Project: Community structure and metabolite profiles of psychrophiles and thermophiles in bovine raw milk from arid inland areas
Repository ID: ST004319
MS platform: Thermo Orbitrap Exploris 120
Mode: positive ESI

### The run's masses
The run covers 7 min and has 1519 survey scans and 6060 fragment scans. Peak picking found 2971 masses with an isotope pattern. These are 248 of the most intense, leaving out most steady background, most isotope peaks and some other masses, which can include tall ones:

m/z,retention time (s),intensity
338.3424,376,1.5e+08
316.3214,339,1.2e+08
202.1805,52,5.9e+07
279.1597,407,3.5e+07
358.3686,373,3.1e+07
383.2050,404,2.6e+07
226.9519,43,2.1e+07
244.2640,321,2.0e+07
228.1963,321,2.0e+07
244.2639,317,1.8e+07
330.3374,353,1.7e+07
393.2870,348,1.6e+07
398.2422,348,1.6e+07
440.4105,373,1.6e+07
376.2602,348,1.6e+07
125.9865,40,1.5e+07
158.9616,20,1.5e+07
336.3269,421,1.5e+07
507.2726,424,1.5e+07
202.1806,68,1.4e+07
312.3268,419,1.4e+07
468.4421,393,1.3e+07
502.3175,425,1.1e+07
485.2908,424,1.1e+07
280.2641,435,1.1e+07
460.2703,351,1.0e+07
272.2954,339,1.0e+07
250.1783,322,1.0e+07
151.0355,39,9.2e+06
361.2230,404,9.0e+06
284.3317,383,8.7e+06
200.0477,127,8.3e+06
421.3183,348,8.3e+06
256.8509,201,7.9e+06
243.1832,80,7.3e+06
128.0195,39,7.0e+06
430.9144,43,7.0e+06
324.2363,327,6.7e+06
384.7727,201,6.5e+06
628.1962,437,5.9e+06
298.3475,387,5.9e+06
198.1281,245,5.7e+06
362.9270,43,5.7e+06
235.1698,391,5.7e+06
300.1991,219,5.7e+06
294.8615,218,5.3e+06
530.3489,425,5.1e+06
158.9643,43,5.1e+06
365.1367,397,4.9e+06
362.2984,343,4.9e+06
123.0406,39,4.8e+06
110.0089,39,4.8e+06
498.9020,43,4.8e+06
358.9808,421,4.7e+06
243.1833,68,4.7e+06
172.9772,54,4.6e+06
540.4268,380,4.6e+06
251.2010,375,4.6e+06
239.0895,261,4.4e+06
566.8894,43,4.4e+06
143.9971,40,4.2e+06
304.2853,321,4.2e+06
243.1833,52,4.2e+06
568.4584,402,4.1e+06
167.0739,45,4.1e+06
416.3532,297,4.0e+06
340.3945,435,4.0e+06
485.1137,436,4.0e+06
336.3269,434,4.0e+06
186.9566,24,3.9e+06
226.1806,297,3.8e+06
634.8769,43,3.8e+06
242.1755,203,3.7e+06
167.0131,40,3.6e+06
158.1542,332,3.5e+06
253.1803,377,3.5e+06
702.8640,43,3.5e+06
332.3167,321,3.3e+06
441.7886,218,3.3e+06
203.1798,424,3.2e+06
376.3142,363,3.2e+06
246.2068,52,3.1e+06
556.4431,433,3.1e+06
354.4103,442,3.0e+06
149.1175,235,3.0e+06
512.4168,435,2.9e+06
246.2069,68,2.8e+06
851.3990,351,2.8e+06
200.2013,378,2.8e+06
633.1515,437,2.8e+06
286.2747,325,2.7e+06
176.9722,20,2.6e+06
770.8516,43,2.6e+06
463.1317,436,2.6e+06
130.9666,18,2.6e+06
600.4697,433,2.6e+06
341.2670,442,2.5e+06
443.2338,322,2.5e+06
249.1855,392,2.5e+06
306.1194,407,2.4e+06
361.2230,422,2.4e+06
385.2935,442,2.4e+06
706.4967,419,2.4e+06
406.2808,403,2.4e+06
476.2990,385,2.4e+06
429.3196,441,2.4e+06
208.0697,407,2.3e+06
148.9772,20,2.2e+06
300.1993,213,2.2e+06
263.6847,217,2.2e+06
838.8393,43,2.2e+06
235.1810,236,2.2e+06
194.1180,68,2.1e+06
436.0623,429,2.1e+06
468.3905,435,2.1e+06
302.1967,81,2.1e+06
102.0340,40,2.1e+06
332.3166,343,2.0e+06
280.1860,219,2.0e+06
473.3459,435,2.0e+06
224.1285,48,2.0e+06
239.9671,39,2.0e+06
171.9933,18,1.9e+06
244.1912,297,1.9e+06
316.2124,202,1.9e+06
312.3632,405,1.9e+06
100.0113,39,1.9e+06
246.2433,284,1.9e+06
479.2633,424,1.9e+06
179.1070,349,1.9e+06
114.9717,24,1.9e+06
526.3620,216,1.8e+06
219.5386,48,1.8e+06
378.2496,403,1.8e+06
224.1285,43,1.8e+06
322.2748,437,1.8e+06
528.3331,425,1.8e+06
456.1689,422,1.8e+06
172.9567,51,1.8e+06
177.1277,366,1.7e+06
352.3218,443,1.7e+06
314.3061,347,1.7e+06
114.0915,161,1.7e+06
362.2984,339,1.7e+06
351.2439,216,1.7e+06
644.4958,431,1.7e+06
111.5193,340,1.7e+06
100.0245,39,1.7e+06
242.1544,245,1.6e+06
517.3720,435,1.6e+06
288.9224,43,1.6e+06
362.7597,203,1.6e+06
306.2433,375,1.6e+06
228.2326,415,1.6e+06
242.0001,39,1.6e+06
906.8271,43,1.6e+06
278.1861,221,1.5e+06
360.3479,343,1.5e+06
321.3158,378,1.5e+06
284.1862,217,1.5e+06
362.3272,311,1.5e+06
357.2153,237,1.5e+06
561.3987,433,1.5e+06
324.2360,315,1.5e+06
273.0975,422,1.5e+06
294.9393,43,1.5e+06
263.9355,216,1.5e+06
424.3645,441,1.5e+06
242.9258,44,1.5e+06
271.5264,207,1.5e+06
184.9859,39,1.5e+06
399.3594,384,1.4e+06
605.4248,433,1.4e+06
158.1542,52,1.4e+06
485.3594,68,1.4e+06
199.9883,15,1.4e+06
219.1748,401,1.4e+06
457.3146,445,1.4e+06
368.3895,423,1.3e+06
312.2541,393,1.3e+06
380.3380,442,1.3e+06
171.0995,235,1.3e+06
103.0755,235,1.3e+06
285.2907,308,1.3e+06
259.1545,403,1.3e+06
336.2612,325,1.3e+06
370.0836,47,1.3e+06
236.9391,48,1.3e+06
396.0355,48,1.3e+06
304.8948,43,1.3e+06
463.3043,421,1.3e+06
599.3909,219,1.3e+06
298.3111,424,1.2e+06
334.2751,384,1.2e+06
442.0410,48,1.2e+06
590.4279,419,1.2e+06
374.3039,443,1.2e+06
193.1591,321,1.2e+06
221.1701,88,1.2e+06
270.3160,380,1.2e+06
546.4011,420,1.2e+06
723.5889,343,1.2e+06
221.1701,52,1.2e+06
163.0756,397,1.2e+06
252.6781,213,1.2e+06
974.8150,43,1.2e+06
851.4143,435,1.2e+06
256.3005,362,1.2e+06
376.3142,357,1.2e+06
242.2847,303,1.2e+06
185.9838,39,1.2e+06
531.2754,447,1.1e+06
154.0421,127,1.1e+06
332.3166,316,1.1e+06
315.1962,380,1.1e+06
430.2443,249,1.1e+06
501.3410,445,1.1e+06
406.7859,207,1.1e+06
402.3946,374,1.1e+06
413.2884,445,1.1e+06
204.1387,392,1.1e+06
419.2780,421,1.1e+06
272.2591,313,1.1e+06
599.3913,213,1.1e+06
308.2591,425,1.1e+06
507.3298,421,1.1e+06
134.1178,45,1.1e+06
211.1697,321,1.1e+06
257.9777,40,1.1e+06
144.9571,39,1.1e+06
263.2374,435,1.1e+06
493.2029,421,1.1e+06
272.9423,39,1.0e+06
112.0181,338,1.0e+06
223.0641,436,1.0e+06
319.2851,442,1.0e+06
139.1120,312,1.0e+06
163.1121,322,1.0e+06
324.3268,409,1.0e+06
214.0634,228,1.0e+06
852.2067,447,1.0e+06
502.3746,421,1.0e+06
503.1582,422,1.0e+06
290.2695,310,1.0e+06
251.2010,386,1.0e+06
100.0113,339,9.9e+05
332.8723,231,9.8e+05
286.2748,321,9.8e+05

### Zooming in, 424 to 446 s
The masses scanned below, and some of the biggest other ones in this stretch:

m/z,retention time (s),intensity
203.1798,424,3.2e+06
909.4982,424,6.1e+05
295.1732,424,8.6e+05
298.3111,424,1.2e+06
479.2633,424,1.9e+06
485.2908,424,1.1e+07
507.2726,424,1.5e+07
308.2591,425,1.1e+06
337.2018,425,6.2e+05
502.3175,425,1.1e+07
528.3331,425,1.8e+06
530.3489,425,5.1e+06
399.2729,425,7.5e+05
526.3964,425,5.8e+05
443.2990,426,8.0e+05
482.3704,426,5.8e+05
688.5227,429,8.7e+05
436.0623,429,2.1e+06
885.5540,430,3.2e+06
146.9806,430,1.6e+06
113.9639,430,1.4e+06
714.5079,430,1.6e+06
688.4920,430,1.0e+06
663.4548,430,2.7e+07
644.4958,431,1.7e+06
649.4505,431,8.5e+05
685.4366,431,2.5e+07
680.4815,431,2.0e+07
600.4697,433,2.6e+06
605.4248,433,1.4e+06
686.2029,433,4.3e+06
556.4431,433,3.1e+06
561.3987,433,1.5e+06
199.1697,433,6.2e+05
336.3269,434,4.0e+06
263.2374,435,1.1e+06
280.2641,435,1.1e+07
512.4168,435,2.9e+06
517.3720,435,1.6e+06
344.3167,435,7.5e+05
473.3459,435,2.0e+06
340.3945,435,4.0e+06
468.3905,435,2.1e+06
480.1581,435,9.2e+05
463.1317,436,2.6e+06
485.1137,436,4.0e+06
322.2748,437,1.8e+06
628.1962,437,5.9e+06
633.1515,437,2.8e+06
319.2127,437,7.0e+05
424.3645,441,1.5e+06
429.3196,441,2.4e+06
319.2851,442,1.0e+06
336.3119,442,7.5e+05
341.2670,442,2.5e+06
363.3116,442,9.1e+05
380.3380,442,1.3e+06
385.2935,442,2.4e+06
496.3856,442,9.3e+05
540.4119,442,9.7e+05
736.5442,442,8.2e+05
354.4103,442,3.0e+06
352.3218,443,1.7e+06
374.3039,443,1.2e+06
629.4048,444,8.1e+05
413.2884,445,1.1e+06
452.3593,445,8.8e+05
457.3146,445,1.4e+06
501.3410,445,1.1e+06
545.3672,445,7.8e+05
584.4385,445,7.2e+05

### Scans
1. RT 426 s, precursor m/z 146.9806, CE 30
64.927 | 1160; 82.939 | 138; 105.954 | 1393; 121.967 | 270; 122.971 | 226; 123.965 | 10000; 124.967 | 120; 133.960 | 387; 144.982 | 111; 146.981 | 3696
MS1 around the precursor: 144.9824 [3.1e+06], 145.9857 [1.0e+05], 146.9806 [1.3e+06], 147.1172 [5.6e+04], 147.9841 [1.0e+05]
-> Probably not a sample metabolite as such: magnesium adduct ion, MgC2H4N2O2Cl+. Confidence 0.69.

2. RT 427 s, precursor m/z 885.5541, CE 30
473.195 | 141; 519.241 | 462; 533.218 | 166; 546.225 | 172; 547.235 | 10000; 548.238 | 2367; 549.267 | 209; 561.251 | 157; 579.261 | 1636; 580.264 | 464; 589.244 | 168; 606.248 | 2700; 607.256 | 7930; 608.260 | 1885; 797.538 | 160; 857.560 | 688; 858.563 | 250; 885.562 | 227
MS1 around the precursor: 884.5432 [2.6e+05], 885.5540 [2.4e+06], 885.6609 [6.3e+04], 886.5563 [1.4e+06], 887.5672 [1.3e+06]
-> [M+H]+ of C55H72N4O6; a weak lead is Pheophytin-b, C=Cc1c(C)c2cc3nc(c4c5[nH]c(cc6nc(cc1[nH]2)C(C=O)=C6CC)c(C)c5C(=O)C4C(=O)OC)C(CCC(=O)OCC=C(C)CCCC(C)CCCC(C)CCCC(C)C)C3C or something close to it. Confidence 0.65.
Annotated peaks:
m/z 885.562 C55H73N4O6+ precursor
m/z 857.560 C54H73N4O5+
m/z 607.256 C35H35N4O6+
m/z 606.248 C35H34N4O6+•
m/z 579.261 C34H35N4O5+
m/z 547.235 C33H31N4O4+
m/z 519.241 C32H31N4O3+

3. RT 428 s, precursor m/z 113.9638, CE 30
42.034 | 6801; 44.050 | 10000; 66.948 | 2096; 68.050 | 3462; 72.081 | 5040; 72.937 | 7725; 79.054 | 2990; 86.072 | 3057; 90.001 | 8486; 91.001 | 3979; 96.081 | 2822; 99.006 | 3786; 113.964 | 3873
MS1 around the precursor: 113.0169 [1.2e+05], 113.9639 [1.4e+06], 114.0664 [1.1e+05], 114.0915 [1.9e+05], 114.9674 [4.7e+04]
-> No formula scored well. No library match.

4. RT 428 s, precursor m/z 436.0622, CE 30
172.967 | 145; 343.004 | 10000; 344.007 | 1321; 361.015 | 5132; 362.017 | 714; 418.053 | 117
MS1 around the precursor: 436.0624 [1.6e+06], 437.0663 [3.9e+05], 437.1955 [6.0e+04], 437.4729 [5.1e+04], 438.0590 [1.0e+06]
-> Likely formula C23H15Cl2N3O2 ([M+H]+, ion C23H16Cl2N3O2+). Confidence 0.88.
Chance of each structure for C23H15Cl2N3O2 [M+H]+:
0.48 O=C(Nc1ccccc1)c1cc2ccccc2c(N=Nc2cc(Cl)ccc2Cl)c1O
0.52 not listed
Annotated peaks:
m/z 343.004 C17H9Cl2N2O2+

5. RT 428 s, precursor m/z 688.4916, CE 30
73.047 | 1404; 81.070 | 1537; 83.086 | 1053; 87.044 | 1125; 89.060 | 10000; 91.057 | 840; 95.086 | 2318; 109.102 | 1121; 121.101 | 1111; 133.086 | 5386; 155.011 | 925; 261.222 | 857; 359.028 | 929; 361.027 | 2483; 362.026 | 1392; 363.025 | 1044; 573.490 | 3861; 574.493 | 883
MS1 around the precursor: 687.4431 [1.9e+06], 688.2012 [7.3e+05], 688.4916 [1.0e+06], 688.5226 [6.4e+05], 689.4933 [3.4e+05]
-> Tentative composition C37H71NO8P+. Confidence 0.82. The spectrum may be mixed.
Annotated peaks:
m/z 261.222 C18H29O+
m/z 155.011 C3H8O5P+
m/z 121.101 C9H13+
m/z 109.102 C8H13+
m/z 95.086 C7H11+
m/z 87.044 C4H7O2+
m/z 83.086 C6H11+
m/z 81.070 C6H9+

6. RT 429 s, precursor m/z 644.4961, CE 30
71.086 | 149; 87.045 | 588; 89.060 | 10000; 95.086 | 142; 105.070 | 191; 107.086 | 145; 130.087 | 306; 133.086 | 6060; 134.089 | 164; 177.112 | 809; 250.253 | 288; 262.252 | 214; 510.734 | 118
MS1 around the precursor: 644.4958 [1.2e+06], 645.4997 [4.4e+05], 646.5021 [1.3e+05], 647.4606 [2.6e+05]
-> Likely formula C32H66O11 ([M+NH4]+, ion C32H70NO11+). Confidence 0.87. Likely class: Organooxygen compounds.
Chance of each structure for C32H66O11 [M+NH4]+:
0.37 CCCCCCCCCCCCOCCOCCOCCOCCOCCOCCOCCOCCOCCOCCO
0.06 CC(C)CC(C)CC(CC(C)C)OCCOCCOCCOCCOCCOCCOCCOCCOCCOCCO
0.04 CCCCCCCCCCC(C)OCCOCCOCCOCCOCCOCCOCCOCCOCCOCCO (in silico)
0.53 not listed
Annotated peaks:
m/z 177.112 C8H17O4+
m/z 133.086 C6H13O3+
m/z 89.060 C4H9O2+
m/z 87.045 C4H7O2+

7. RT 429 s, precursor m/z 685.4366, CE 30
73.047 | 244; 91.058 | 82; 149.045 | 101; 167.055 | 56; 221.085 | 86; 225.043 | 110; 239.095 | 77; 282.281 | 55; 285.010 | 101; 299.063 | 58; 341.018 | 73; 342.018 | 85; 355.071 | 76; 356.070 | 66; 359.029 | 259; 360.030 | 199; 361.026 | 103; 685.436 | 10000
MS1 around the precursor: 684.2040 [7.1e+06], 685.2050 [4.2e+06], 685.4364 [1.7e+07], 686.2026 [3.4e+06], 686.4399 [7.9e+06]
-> Likely siloxane background ion. Confidence 0.95.

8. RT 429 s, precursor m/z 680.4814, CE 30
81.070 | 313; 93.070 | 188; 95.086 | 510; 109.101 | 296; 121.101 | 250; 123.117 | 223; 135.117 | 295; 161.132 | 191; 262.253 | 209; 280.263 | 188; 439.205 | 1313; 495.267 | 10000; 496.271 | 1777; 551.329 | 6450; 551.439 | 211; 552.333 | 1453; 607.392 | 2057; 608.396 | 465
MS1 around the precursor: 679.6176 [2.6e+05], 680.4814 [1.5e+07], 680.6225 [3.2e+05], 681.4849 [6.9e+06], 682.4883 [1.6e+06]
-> [M+NH4]+ of C42H63O4P; best candidate, uncertain: Tris(2,4-di-tert-butylphenyl)phosphate, CC(C)(C)c1ccc(OP(=O)(Oc2ccc(C(C)(C)C)cc2C(C)(C)C)Oc2ccc(C(C)(C)C)cc2C(C)(C)C)c(C(C)(C)C)c1. Confidence 0.60.
Chance of each structure for C42H63O4P [M+NH4]+:
0.60 Tris(2,4-di-tert-butylphenyl)phosphate, CC(C)(C)c1ccc(OP(=O)(Oc2ccc(C(C)(C)C)cc2C(C)(C)C)Oc2ccc(C(C)(C)C)cc2C(C)(C)C)c(C(C)(C)C)c1
0.40 not listed
Annotated peaks:
m/z 607.392 C38H56O4P+
m/z 551.329 C34H48O4P+
m/z 495.267 C30H40O4P+
m/z 439.205 C26H32O4P+
m/z 95.086 C7H11+

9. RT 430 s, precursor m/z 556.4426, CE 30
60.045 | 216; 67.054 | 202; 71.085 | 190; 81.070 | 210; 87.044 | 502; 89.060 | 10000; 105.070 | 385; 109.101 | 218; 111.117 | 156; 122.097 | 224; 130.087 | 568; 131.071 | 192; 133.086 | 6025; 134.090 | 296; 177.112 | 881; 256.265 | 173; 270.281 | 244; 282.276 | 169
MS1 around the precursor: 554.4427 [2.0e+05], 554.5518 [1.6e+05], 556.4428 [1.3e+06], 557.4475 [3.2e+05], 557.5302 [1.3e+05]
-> Likely Octaethylene glycol monododecyl ether, CCCCCCCCCCCCOCCOCCOCCOCCOCCOCCOCCOCCO or a close isomer (C28H58O9, [M+NH4]+). Confidence 0.70.
Annotated peaks:
m/z 177.112 C8H17O4+
m/z 133.086 C6H13O3+
m/z 89.060 C4H9O2+
m/z 87.044 C4H7O2+

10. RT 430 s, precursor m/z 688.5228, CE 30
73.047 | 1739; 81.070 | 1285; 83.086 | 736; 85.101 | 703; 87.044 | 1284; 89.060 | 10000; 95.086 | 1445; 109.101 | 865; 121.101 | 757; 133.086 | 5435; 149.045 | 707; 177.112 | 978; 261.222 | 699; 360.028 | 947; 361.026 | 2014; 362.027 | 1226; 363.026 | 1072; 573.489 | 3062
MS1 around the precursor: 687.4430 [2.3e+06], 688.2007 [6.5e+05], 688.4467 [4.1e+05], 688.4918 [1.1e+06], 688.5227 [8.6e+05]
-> Likely formula C34H70O12 ([M+NH4]+, ion C34H74NO12+). This scan alone may not settle the call. Confidence 0.70. The spectrum may be mixed.
Chance of each structure for C34H70O12 [M+NH4]+:
0.11 CCCCCCCCCCCCOCCOCCOCCOCCOCCOCCOCCOCCOCCOCCOCCO
0.89 not listed
Annotated peaks:
m/z 261.222 C18H29O+
m/z 177.112 C8H17O4+
m/z 149.045 C5H9O5+
m/z 133.086 C6H13O3+
m/z 121.101 C9H13+
m/z 109.101 C8H13+
m/z 95.086 C7H11+
m/z 89.060 C4H9O2+
m/z 87.044 C4H7O2+
m/z 85.101 C6H13+
m/z 83.086 C6H11+
m/z 81.070 C6H9+

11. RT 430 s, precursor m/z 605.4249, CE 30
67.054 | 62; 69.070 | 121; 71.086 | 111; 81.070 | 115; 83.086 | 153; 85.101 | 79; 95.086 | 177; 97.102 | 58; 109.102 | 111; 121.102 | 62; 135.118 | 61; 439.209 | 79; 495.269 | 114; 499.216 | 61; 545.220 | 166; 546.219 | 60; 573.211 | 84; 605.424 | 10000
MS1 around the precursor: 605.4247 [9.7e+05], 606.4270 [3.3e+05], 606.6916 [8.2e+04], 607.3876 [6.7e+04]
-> Likely Polidocanol, CCCCCCCCCCCCOCCOCCOCCOCCOCCOCCOCCOCCOCCO or a close isomer (C30H62O10, [M+Na]+). Confidence 0.82. Likely class: Organooxygen compounds. This ion alone may not settle the call.
Annotated peaks:
m/z 605.424 C30H62NaO10+ precursor
m/z 121.102 C9H13+
m/z 109.102 C8H13+
m/z 97.102 C7H13+
m/z 95.086 C7H11+
m/z 85.101 C6H13+
m/z 83.086 C6H11+
m/z 81.070 C6H9+
m/z 71.086 C5H11+
m/z 69.070 C5H9+
m/z 67.054 C5H7+

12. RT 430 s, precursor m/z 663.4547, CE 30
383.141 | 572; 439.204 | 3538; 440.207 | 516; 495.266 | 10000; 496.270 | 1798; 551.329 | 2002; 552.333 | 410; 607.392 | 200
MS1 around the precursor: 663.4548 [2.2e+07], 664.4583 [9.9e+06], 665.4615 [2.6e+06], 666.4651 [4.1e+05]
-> Likely Tris(2,4-di-tert-butylphenyl)phosphate, CC(C)(C)c1ccc(OP(=O)(Oc2ccc(C(C)(C)C)cc2C(C)(C)C)Oc2ccc(C(C)(C)C)cc2C(C)(C)C)c(C(C)(C)C)c1 (C42H63O4P, [M+H]+). Confidence 0.83. Likely class: Organic phosphoric acids and derivatives.
Chance of each structure for C42H63O4P [M+H]+:
0.83 Tris(2,4-di-tert-butylphenyl)phosphate, CC(C)(C)c1ccc(OP(=O)(Oc2ccc(C(C)(C)C)cc2C(C)(C)C)Oc2ccc(C(C)(C)C)cc2C(C)(C)C)c(C(C)(C)C)c1
0.17 not listed
Annotated peaks:
m/z 551.329 C34H48O4P+
m/z 495.266 C30H40O4P+
m/z 439.204 C26H32O4P+
m/z 383.141 C22H24O4P+

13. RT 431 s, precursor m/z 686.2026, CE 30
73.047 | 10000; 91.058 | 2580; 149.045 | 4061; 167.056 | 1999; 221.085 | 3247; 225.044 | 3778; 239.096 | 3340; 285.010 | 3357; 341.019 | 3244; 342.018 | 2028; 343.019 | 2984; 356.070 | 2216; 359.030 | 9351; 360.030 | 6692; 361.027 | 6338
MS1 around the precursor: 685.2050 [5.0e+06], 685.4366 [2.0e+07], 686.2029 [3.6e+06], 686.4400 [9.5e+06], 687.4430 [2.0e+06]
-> Likely siloxane background ion. Confidence 0.95. The spectrum may be mixed.

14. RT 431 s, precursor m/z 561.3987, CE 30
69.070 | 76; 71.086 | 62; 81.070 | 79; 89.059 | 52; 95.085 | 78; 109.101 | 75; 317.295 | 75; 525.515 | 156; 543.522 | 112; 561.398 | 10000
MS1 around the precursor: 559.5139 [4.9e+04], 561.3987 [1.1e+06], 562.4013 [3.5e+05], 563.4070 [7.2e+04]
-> Elutes with scan 9, and the two masses fit one molecule, C28H58O9, as [M+NH4]+ there and [M+Na]+ here. That would make the ion C28H58NaO9+.
Annotated peaks:
m/z 561.398 C28H58NaO9+ precursor
m/z 109.101 C8H13+
m/z 95.085 C7H11+
m/z 89.059 C4H9O2+
m/z 81.070 C6H9+
m/z 71.086 C5H11+
m/z 69.070 C5H9+

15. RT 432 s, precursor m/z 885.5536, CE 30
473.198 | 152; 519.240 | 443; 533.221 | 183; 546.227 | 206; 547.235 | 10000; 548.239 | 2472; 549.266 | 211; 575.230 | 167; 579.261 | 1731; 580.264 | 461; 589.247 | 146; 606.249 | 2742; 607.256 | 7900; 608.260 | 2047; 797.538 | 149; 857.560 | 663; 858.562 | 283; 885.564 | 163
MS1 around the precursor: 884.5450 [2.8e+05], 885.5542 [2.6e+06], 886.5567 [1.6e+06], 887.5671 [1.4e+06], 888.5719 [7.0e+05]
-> Likely formula C55H72N4O6 ([M+H]+, ion C55H73N4O6+). Confidence 0.89. Likely class: Tetrapyrroles and derivatives.
Annotated peaks:
m/z 885.564 C55H73N4O6+ precursor
m/z 857.560 C54H73N4O5+
m/z 607.256 C35H35N4O6+
m/z 606.249 C35H34N4O6+•
m/z 579.261 C34H35N4O5+
m/z 547.235 C33H31N4O4+
m/z 519.240 C32H31N4O3+

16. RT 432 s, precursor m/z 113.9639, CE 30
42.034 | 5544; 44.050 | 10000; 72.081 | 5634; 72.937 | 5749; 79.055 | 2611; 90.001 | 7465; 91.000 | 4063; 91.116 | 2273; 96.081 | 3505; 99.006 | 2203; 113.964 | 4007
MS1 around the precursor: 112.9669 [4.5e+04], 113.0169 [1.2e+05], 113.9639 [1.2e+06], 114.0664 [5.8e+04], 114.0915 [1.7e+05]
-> No formula scored well. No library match.

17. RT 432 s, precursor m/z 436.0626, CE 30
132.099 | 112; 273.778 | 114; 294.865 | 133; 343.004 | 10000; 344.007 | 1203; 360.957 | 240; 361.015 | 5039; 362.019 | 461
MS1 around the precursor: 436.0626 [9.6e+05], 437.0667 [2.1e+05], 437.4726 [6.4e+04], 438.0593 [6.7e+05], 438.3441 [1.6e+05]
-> Likely formula C23H15Cl2N3O2 ([M+H]+, ion C23H16Cl2N3O2+). Confidence 0.88.
Chance of each structure for C23H15Cl2N3O2 [M+H]+:
0.48 O=C(Nc1ccccc1)c1cc2ccccc2c(N=Nc2cc(Cl)ccc2Cl)c1O
0.52 not listed
Annotated peaks:
m/z 343.004 C17H9Cl2N2O2+

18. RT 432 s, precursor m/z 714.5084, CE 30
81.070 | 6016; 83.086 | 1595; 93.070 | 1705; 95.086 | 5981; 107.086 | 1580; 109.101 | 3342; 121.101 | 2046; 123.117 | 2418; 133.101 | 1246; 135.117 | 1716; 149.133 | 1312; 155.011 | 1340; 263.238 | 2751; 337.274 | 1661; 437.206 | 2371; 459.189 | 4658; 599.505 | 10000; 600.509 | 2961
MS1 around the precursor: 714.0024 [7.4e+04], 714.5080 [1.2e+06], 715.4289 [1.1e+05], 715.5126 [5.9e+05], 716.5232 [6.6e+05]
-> Tentative composition C39H73NO8P+. Confidence 0.86. Likely class: Glycerophospholipids.
Annotated peaks:
m/z 337.274 C21H37O3+
m/z 263.238 C18H31O+
m/z 155.011 C3H8O5P+
m/z 149.133 C11H17+
m/z 135.117 C10H15+
m/z 133.101 C10H13+
m/z 123.117 C9H15+
m/z 121.101 C9H13+
m/z 109.101 C8H13+
m/z 107.086 C8H11+
m/z 95.086 C7H11+
m/z 93.070 C7H9+
m/z 83.086 C6H11+
m/z 81.070 C6H9+

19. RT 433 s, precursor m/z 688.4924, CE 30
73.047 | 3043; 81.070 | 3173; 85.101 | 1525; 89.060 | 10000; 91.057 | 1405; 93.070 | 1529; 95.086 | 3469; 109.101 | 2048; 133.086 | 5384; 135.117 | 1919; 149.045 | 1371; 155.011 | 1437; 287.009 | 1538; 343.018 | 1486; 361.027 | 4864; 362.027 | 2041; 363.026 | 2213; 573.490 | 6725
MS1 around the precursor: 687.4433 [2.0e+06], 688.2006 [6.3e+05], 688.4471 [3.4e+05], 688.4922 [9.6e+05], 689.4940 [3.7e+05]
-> Tentative composition C37H71NO8P+. Confidence 0.82. The spectrum may be mixed.
Annotated peaks:
m/z 155.011 C3H8O5P+
m/z 149.045 C5H9O5+
m/z 135.117 C10H15+
m/z 109.101 C8H13+
m/z 95.086 C7H11+
m/z 93.070 C7H9+
m/z 85.101 C6H13+
m/z 81.070 C6H9+

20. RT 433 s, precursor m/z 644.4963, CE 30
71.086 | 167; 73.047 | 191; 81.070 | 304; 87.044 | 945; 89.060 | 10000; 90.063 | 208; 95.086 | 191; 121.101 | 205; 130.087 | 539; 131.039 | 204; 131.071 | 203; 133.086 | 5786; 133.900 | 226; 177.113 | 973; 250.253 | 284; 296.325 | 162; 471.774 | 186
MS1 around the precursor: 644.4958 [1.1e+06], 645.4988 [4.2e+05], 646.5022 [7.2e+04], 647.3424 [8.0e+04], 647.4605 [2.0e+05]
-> Likely formula C32H66O11 ([M+NH4]+, ion C32H70NO11+). Confidence 0.87.
Chance of each structure for C32H66O11 [M+NH4]+:
0.37 CCCCCCCCCCCCOCCOCCOCCOCCOCCOCCOCCOCCOCCOCCO
0.06 CC(C)CC(C)CC(CC(C)C)OCCOCCOCCOCCOCCOCCOCCOCCOCCOCCO
0.04 CCCCCCCCCCC(C)OCCOCCOCCOCCOCCOCCOCCOCCOCCOCCO (in silico)
0.53 not listed
Annotated peaks:
m/z 177.113 C8H17O4+
m/z 133.086 C6H13O3+
m/z 89.060 C4H9O2+
m/z 87.044 C4H7O2+

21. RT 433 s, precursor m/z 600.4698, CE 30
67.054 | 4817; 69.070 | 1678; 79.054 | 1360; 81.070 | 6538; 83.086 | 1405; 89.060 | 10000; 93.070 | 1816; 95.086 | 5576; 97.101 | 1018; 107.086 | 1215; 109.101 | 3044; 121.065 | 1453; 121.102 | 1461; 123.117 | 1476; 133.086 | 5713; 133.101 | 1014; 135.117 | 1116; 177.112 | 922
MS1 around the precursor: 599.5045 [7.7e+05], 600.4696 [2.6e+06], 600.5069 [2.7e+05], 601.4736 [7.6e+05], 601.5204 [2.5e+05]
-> Comes out with scan 11, and together they fit one molecule, C30H62O10, as [M+Na]+ there and [M+NH4]+ here. [M+NH4]+ of C30H62O10; a weak lead is Polidocanol, CCCCCCCCCCCCOCCOCCOCCOCCOCCOCCOCCOCCOCCO or something close to it. Confidence 0.54.
Annotated peaks:
m/z 177.112 C8H17O4+
m/z 135.117 C10H15+
m/z 133.101 C10H13+
m/z 133.086 C6H13O3+
m/z 123.117 C9H15+
m/z 121.102 C9H13+
m/z 121.065 C8H9O+
m/z 109.101 C8H13+
m/z 107.086 C8H11+
m/z 97.101 C7H13+
m/z 95.086 C7H11+
m/z 93.070 C7H9+
m/z 89.060 C4H9O2+
m/z 83.086 C6H11+
m/z 81.070 C6H9+
m/z 79.054 C6H7+
m/z 69.070 C5H9+
m/z 67.054 C5H7+

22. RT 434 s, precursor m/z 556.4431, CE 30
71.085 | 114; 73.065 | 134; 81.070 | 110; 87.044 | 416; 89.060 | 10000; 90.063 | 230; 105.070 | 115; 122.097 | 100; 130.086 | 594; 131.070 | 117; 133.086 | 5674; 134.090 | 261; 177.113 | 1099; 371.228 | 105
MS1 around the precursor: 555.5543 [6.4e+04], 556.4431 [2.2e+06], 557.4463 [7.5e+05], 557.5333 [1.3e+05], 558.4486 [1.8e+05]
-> Likely Octaethylene glycol monododecyl ether, CCCCCCCCCCCCOCCOCCOCCOCCOCCOCCOCCOCCO or a close isomer (C28H58O9, [M+NH4]+). Confidence 0.71. Likely class: Organooxygen compounds.
Annotated peaks:
m/z 177.113 C8H17O4+
m/z 133.086 C6H13O3+
m/z 89.060 C4H9O2+
m/z 87.044 C4H7O2+

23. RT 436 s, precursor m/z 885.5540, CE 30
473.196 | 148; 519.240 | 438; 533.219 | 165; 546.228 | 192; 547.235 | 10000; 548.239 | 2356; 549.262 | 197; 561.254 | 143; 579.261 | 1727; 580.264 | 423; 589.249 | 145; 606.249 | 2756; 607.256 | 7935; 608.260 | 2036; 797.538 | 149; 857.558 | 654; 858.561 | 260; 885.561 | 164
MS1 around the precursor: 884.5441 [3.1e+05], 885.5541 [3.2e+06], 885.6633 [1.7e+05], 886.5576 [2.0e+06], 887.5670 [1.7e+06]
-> Likely formula C55H72N4O6 ([M+H]+, ion C55H73N4O6+). Confidence 0.89. Likely class: Tetrapyrroles and derivatives.
Annotated peaks:
m/z 885.561 C55H73N4O6+ precursor
m/z 857.558 C54H73N4O5+
m/z 607.256 C35H35N4O6+
m/z 606.249 C35H34N4O6+•
m/z 579.261 C34H35N4O5+
m/z 547.235 C33H31N4O4+
m/z 519.240 C32H31N4O3+

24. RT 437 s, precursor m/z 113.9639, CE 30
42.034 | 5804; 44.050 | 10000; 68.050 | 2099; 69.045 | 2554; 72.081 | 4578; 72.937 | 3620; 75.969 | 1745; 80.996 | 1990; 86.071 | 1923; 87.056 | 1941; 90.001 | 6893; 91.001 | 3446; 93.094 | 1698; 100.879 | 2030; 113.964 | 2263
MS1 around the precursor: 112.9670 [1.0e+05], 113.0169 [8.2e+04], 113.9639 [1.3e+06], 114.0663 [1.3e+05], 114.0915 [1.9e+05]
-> No formula scored well. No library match.

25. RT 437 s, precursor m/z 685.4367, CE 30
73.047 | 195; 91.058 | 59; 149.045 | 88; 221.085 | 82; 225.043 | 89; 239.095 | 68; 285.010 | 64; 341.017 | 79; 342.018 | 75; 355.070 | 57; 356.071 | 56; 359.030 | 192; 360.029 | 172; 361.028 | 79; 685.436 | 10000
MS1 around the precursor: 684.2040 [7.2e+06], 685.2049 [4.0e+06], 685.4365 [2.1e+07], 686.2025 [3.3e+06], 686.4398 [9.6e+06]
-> Likely siloxane background ion. Confidence 0.95.

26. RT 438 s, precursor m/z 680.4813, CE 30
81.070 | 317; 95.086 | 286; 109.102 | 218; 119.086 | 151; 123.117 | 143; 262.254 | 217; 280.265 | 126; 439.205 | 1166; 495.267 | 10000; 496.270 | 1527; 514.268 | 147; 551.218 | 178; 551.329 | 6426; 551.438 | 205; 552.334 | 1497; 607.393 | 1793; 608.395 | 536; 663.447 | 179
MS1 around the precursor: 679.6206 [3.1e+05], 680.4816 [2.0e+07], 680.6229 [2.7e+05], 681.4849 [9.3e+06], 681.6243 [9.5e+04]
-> [M+NH4]+ of C42H63O4P; best candidate, uncertain: Tris(2,4-di-tert-butylphenyl)phosphate, CC(C)(C)c1ccc(OP(=O)(Oc2ccc(C(C)(C)C)cc2C(C)(C)C)Oc2ccc(C(C)(C)C)cc2C(C)(C)C)c(C(C)(C)C)c1. Confidence 0.61. Likely class: Organic phosphoric acids and derivatives.
Chance of each structure for C42H63O4P [M+NH4]+:
0.61 Tris(2,4-di-tert-butylphenyl)phosphate, CC(C)(C)c1ccc(OP(=O)(Oc2ccc(C(C)(C)C)cc2C(C)(C)C)Oc2ccc(C(C)(C)C)cc2C(C)(C)C)c(C(C)(C)C)c1
0.39 not listed
Annotated peaks:
m/z 607.393 C38H56O4P+
m/z 551.329 C34H48O4P+
m/z 495.267 C30H40O4P+
m/z 439.205 C26H32O4P+

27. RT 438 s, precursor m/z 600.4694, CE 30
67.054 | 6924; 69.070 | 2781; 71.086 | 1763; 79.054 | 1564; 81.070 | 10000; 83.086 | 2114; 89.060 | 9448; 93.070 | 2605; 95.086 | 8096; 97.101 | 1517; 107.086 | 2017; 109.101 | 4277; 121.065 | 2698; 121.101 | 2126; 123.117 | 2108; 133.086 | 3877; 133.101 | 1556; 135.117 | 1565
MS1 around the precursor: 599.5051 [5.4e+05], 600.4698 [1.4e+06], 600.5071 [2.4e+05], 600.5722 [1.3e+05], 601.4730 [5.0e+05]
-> Comes out with scan 11, and together they fit one molecule, C30H62O10, as [M+Na]+ there and [M+NH4]+ here. [M+NH4]+ of C30H62O10; a weak lead is Polidocanol, CCCCCCCCCCCCOCCOCCOCCOCCOCCOCCOCCOCCOCCO or something close to it. Confidence 0.54.
Annotated peaks:
m/z 135.117 C10H15+
m/z 133.101 C10H13+
m/z 133.086 C6H13O3+
m/z 123.117 C9H15+
m/z 121.101 C9H13+
m/z 121.065 C8H9O+
m/z 109.101 C8H13+
m/z 107.086 C8H11+
m/z 97.101 C7H13+
m/z 95.086 C7H11+
m/z 93.070 C7H9+
m/z 89.060 C4H9O2+
m/z 83.086 C6H11+
m/z 81.070 C6H9+
m/z 79.054 C6H7+
m/z 71.086 C5H11+
m/z 69.070 C5H9+
m/z 67.054 C5H7+

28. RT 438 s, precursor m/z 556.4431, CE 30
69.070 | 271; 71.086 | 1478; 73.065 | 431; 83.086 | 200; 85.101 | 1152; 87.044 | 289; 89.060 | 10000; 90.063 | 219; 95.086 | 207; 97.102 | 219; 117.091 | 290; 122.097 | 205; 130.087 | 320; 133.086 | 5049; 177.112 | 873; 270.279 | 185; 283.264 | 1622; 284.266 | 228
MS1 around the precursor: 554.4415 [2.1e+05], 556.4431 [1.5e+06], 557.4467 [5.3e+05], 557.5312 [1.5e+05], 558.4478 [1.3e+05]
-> Likely Octaethylene glycol monododecyl ether, CCCCCCCCCCCCOCCOCCOCCOCCOCCOCCOCCOCCO or a close isomer (C28H58O9, [M+NH4]+). Confidence 0.72.
Annotated peaks:
m/z 283.264 C18H35O2+
m/z 177.112 C8H17O4+
m/z 133.086 C6H13O3+
m/z 89.060 C4H9O2+
m/z 85.101 C6H13+
m/z 73.065 C4H9O+
m/z 71.086 C5H11+

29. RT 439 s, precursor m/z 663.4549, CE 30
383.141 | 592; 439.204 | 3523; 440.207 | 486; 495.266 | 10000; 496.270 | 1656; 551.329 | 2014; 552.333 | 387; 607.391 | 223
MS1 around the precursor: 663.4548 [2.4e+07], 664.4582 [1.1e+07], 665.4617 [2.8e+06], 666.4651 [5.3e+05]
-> Likely Tris(2,4-di-tert-butylphenyl)phosphate, CC(C)(C)c1ccc(OP(=O)(Oc2ccc(C(C)(C)C)cc2C(C)(C)C)Oc2ccc(C(C)(C)C)cc2C(C)(C)C)c(C(C)(C)C)c1 (C42H63O4P, [M+H]+). Confidence 0.83.
Chance of each structure for C42H63O4P [M+H]+:
0.83 Tris(2,4-di-tert-butylphenyl)phosphate, CC(C)(C)c1ccc(OP(=O)(Oc2ccc(C(C)(C)C)cc2C(C)(C)C)Oc2ccc(C(C)(C)C)cc2C(C)(C)C)c(C(C)(C)C)c1
0.17 not listed
Annotated peaks:
m/z 551.329 C34H48O4P+
m/z 495.266 C30H40O4P+
m/z 439.204 C26H32O4P+
m/z 383.141 C22H24O4P+

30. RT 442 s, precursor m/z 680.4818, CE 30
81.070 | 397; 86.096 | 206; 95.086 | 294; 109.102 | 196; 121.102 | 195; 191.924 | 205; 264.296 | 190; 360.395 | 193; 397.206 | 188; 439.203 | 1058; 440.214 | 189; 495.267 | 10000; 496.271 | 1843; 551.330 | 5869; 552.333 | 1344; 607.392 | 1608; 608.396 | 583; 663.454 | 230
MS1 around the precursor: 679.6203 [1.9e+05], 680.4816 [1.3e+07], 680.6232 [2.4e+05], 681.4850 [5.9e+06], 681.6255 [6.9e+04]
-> [M+NH4]+ of C42H63O4P; a weak lead is Tris(2,4-di-tert-butylphenyl)phosphate, CC(C)(C)c1ccc(OP(=O)(Oc2ccc(C(C)(C)C)cc2C(C)(C)C)Oc2ccc(C(C)(C)C)cc2C(C)(C)C)c(C(C)(C)C)c1 or something close to it. Confidence 0.65.
Chance of each structure for C42H63O4P [M+NH4]+:
0.43 Tris(2,4-di-tert-butylphenyl)phosphate, CC(C)(C)c1ccc(OP(=O)(Oc2ccc(C(C)(C)C)cc2C(C)(C)C)Oc2ccc(C(C)(C)C)cc2C(C)(C)C)c(C(C)(C)C)c1
0.05 tris(3,5-ditert-butylphenyl) phosphate, CC(C)(C)c1cc(OP(=O)(Oc2cc(C(C)(C)C)cc(C(C)(C)C)c2)Oc2cc(C(C)(C)C)cc(C(C)(C)C)c2)cc(C(C)(C)C)c1
0.52 not listed
Annotated peaks:
m/z 607.392 C38H56O4P+
m/z 551.330 C34H48O4P+
m/z 495.267 C30H40O4P+
m/z 439.203 C26H32O4P+

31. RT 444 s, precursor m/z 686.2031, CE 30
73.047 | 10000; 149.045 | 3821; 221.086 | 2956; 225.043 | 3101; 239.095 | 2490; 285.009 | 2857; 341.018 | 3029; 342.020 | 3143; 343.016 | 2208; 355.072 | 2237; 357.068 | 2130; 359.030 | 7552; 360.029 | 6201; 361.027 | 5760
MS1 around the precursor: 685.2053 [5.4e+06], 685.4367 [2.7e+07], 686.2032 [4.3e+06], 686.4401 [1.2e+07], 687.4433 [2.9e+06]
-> Likely siloxane background ion. Confidence 0.95. The spectrum may be mixed.

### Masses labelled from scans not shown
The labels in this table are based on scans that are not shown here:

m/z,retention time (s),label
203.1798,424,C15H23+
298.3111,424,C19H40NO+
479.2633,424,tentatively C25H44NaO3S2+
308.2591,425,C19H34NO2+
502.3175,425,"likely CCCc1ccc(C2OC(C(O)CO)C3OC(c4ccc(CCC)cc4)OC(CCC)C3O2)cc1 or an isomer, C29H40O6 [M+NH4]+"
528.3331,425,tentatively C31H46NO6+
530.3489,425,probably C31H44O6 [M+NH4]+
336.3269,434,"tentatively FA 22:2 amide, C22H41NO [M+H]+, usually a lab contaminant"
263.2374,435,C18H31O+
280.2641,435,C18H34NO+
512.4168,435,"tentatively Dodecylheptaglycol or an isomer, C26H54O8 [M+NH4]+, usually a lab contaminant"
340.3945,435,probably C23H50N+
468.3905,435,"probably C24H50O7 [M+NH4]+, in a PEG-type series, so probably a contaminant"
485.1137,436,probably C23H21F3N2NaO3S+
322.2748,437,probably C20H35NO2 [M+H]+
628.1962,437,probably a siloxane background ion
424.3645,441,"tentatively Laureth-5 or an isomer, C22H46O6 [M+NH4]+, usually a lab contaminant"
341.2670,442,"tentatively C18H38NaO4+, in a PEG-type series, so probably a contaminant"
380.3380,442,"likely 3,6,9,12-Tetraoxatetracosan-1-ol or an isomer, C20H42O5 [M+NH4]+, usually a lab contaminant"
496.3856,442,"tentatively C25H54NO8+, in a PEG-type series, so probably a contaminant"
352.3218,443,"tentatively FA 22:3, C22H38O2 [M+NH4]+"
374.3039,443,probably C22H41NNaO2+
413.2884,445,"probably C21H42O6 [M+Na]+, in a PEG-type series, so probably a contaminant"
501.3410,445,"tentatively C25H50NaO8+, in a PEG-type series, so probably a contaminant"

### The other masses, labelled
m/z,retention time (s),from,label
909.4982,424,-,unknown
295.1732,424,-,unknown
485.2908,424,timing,probably [M+H]+ of the molecule that gives 502.3175 (C29H40O6)
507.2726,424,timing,probably [M+Na]+ of the molecule that gives 502.3175 (C29H40O6)
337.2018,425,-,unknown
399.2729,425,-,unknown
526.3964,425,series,"likely a PEG-type polymer or detergent, one of a series with steps of C2H4O"
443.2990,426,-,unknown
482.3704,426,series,"likely a PEG-type polymer or detergent, one of a series with steps of C2H4O"
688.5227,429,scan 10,"probably C34H70O12 [M+NH4]+ (the spectrum may be mixed), in a PEG-type series, so probably a contaminant"
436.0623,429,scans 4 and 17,probably C23H15Cl2N3O2 [M+H]+
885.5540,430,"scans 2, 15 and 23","tentatively Pheophytin-b or an isomer, C55H72N4O6 [M+H]+"
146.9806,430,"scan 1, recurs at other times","probably a magnesium adduct ion (perhaps background, or a peak's tail)"
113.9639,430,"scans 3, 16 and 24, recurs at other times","unknown (perhaps background, or a peak's tail)"
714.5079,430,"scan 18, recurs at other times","tentatively C39H73NO8P+ (perhaps background, or a peak's tail)"
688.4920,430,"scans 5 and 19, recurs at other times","tentatively C37H71NO8P+ (the spectrum may be mixed) (perhaps background, or a peak's tail)"
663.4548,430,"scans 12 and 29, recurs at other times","likely Tris(2,4-di-tert-butylphenyl)phosphate, C42H63O4P [M+H]+, usually a lab contaminant (perhaps background, or a peak's tail)"
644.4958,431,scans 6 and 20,"probably C32H66O11 [M+NH4]+, in a PEG-type series, so probably a contaminant"
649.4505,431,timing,"probably [M+Na]+ of the molecule that gives 644.4958 (C32H66O11), in a PEG-type series, so probably a contaminant"
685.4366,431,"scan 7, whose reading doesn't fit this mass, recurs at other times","unknown (perhaps background, or a peak's tail)"
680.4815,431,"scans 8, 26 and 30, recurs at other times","tentatively Tris(2,4-di-tert-butylphenyl)phosphate, C42H63O4P [M+NH4]+, usually a lab contaminant (perhaps background, or a peak's tail)"
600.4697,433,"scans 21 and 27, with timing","probably [M+NH4]+ of the molecule that gives 605.4248 (likely Polidocanol or an isomer), usually a lab contaminant"
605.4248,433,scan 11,"likely Polidocanol or an isomer, C30H62O10 [M+Na]+, usually a lab contaminant"
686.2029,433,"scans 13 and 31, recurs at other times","probably a siloxane background ion (perhaps background, or a peak's tail)"
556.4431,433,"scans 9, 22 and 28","likely Octaethylene glycol monododecyl ether or an isomer, C28H58O9 [M+NH4]+, usually a lab contaminant"
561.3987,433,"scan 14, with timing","probably [M+Na]+ of the molecule that gives 556.4431 (likely Octaethylene glycol monododecyl ether or an isomer), usually a lab contaminant"
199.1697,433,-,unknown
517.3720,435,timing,"probably [M+Na]+ of the molecule that gives 512.4168 (tentatively Dodecylheptaglycol or an isomer), usually a lab contaminant"
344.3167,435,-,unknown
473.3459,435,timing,"probably [M+Na]+ of the molecule that gives 468.3905 (C24H50O7), in a PEG-type series, so probably a contaminant"
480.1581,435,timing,probably [M+NH4]+ of the molecule that gives 485.1137 (C23H21F3N2O3S)
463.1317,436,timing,probably [M+H]+ of the molecule that gives 485.1137 (C23H21F3N2O3S)
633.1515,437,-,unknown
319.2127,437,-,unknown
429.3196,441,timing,"probably [M+Na]+ of the molecule that gives 424.3645 (tentatively Laureth-5 or an isomer), usually a lab contaminant"
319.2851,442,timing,"probably [M+H]+ of the molecule that gives 341.2670 (tentatively C18H38O4), in a PEG-type series, so probably a contaminant"
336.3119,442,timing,"probably [M+NH4]+ of the molecule that gives 341.2670 (tentatively C18H38O4), in a PEG-type series, so probably a contaminant"
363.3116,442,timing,"probably [M+H]+ of the molecule that gives 380.3380 (likely 3,6,9,12-Tetraoxatetracosan-1-ol or an isomer), usually a lab contaminant"
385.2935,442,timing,"probably [M+Na]+ of the molecule that gives 380.3380 (likely 3,6,9,12-Tetraoxatetracosan-1-ol or an isomer), usually a lab contaminant"
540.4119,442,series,"likely a PEG-type polymer or detergent, one of a series with steps of C2H4O"
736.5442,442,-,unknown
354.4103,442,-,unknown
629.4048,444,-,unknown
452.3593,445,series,"likely a PEG-type polymer or detergent, one of a series with steps of C2H4O"
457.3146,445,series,"likely a PEG-type polymer or detergent, one of a series with steps of C2H4O"
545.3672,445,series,"likely a PEG-type polymer or detergent, one of a series with steps of C2H4O"
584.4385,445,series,"likely a PEG-type polymer or detergent, one of a series with steps of C2H4O"

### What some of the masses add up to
- At 425 s, 3 masses probably come from one molecule, likely CCCc1ccc(C2OC(C(O)CO)C3OC(c4ccc(CCC)cc4)OC(CCC)C3O2)cc1 or an isomer (C29H40O6): 502.3175 [M+NH4]+, 485.2908 [M+H]+ and 507.2726 [M+Na]+.
- At 431 s, 2 masses probably come from one molecule, C32H66O11, in a PEG-type series, so probably a contaminant: 644.4958 [M+NH4]+ and 649.4505 [M+Na]+.
- At 433 s, 2 masses probably come from one molecule, likely Polidocanol or an isomer (C30H62O10), usually a lab contaminant: 605.4248 [M+Na]+ and 600.4697 [M+NH4]+.
- At 433 s, 2 masses probably come from one molecule, likely Octaethylene glycol monododecyl ether or an isomer (C28H58O9), usually a lab contaminant: 556.4431 [M+NH4]+ and 561.3987 [M+Na]+.
- At 435 s, 2 masses probably come from one molecule, tentatively Dodecylheptaglycol or an isomer (C26H54O8), usually a lab contaminant: 512.4168 [M+NH4]+ and 517.3720 [M+Na]+.
- At 435 s, 2 masses probably come from one molecule, C24H50O7, in a PEG-type series, so probably a contaminant: 468.3905 [M+NH4]+ and 473.3459 [M+Na]+.
- At 436 s, 3 masses probably come from one molecule, C23H21F3N2O3S: 485.1137 [M+Na]+, 463.1317 [M+H]+ and 480.1581 [M+NH4]+.
- At 441 s, 2 masses probably come from one molecule, tentatively Laureth-5 or an isomer (C22H46O6), usually a lab contaminant: 424.3645 [M+NH4]+ and 429.3196 [M+Na]+.
- At 442 s, 3 masses probably come from one molecule, likely 3,6,9,12-Tetraoxatetracosan-1-ol or an isomer (C20H42O5), usually a lab contaminant: 380.3380 [M+NH4]+, 363.3116 [M+H]+ and 385.2935 [M+Na]+.
- At 442 s, 3 masses probably come from one molecule, C18H38O4, in a PEG-type series, so probably a contaminant: 341.2670 [M+Na]+, 319.2851 [M+H]+ and 336.3119 [M+NH4]+.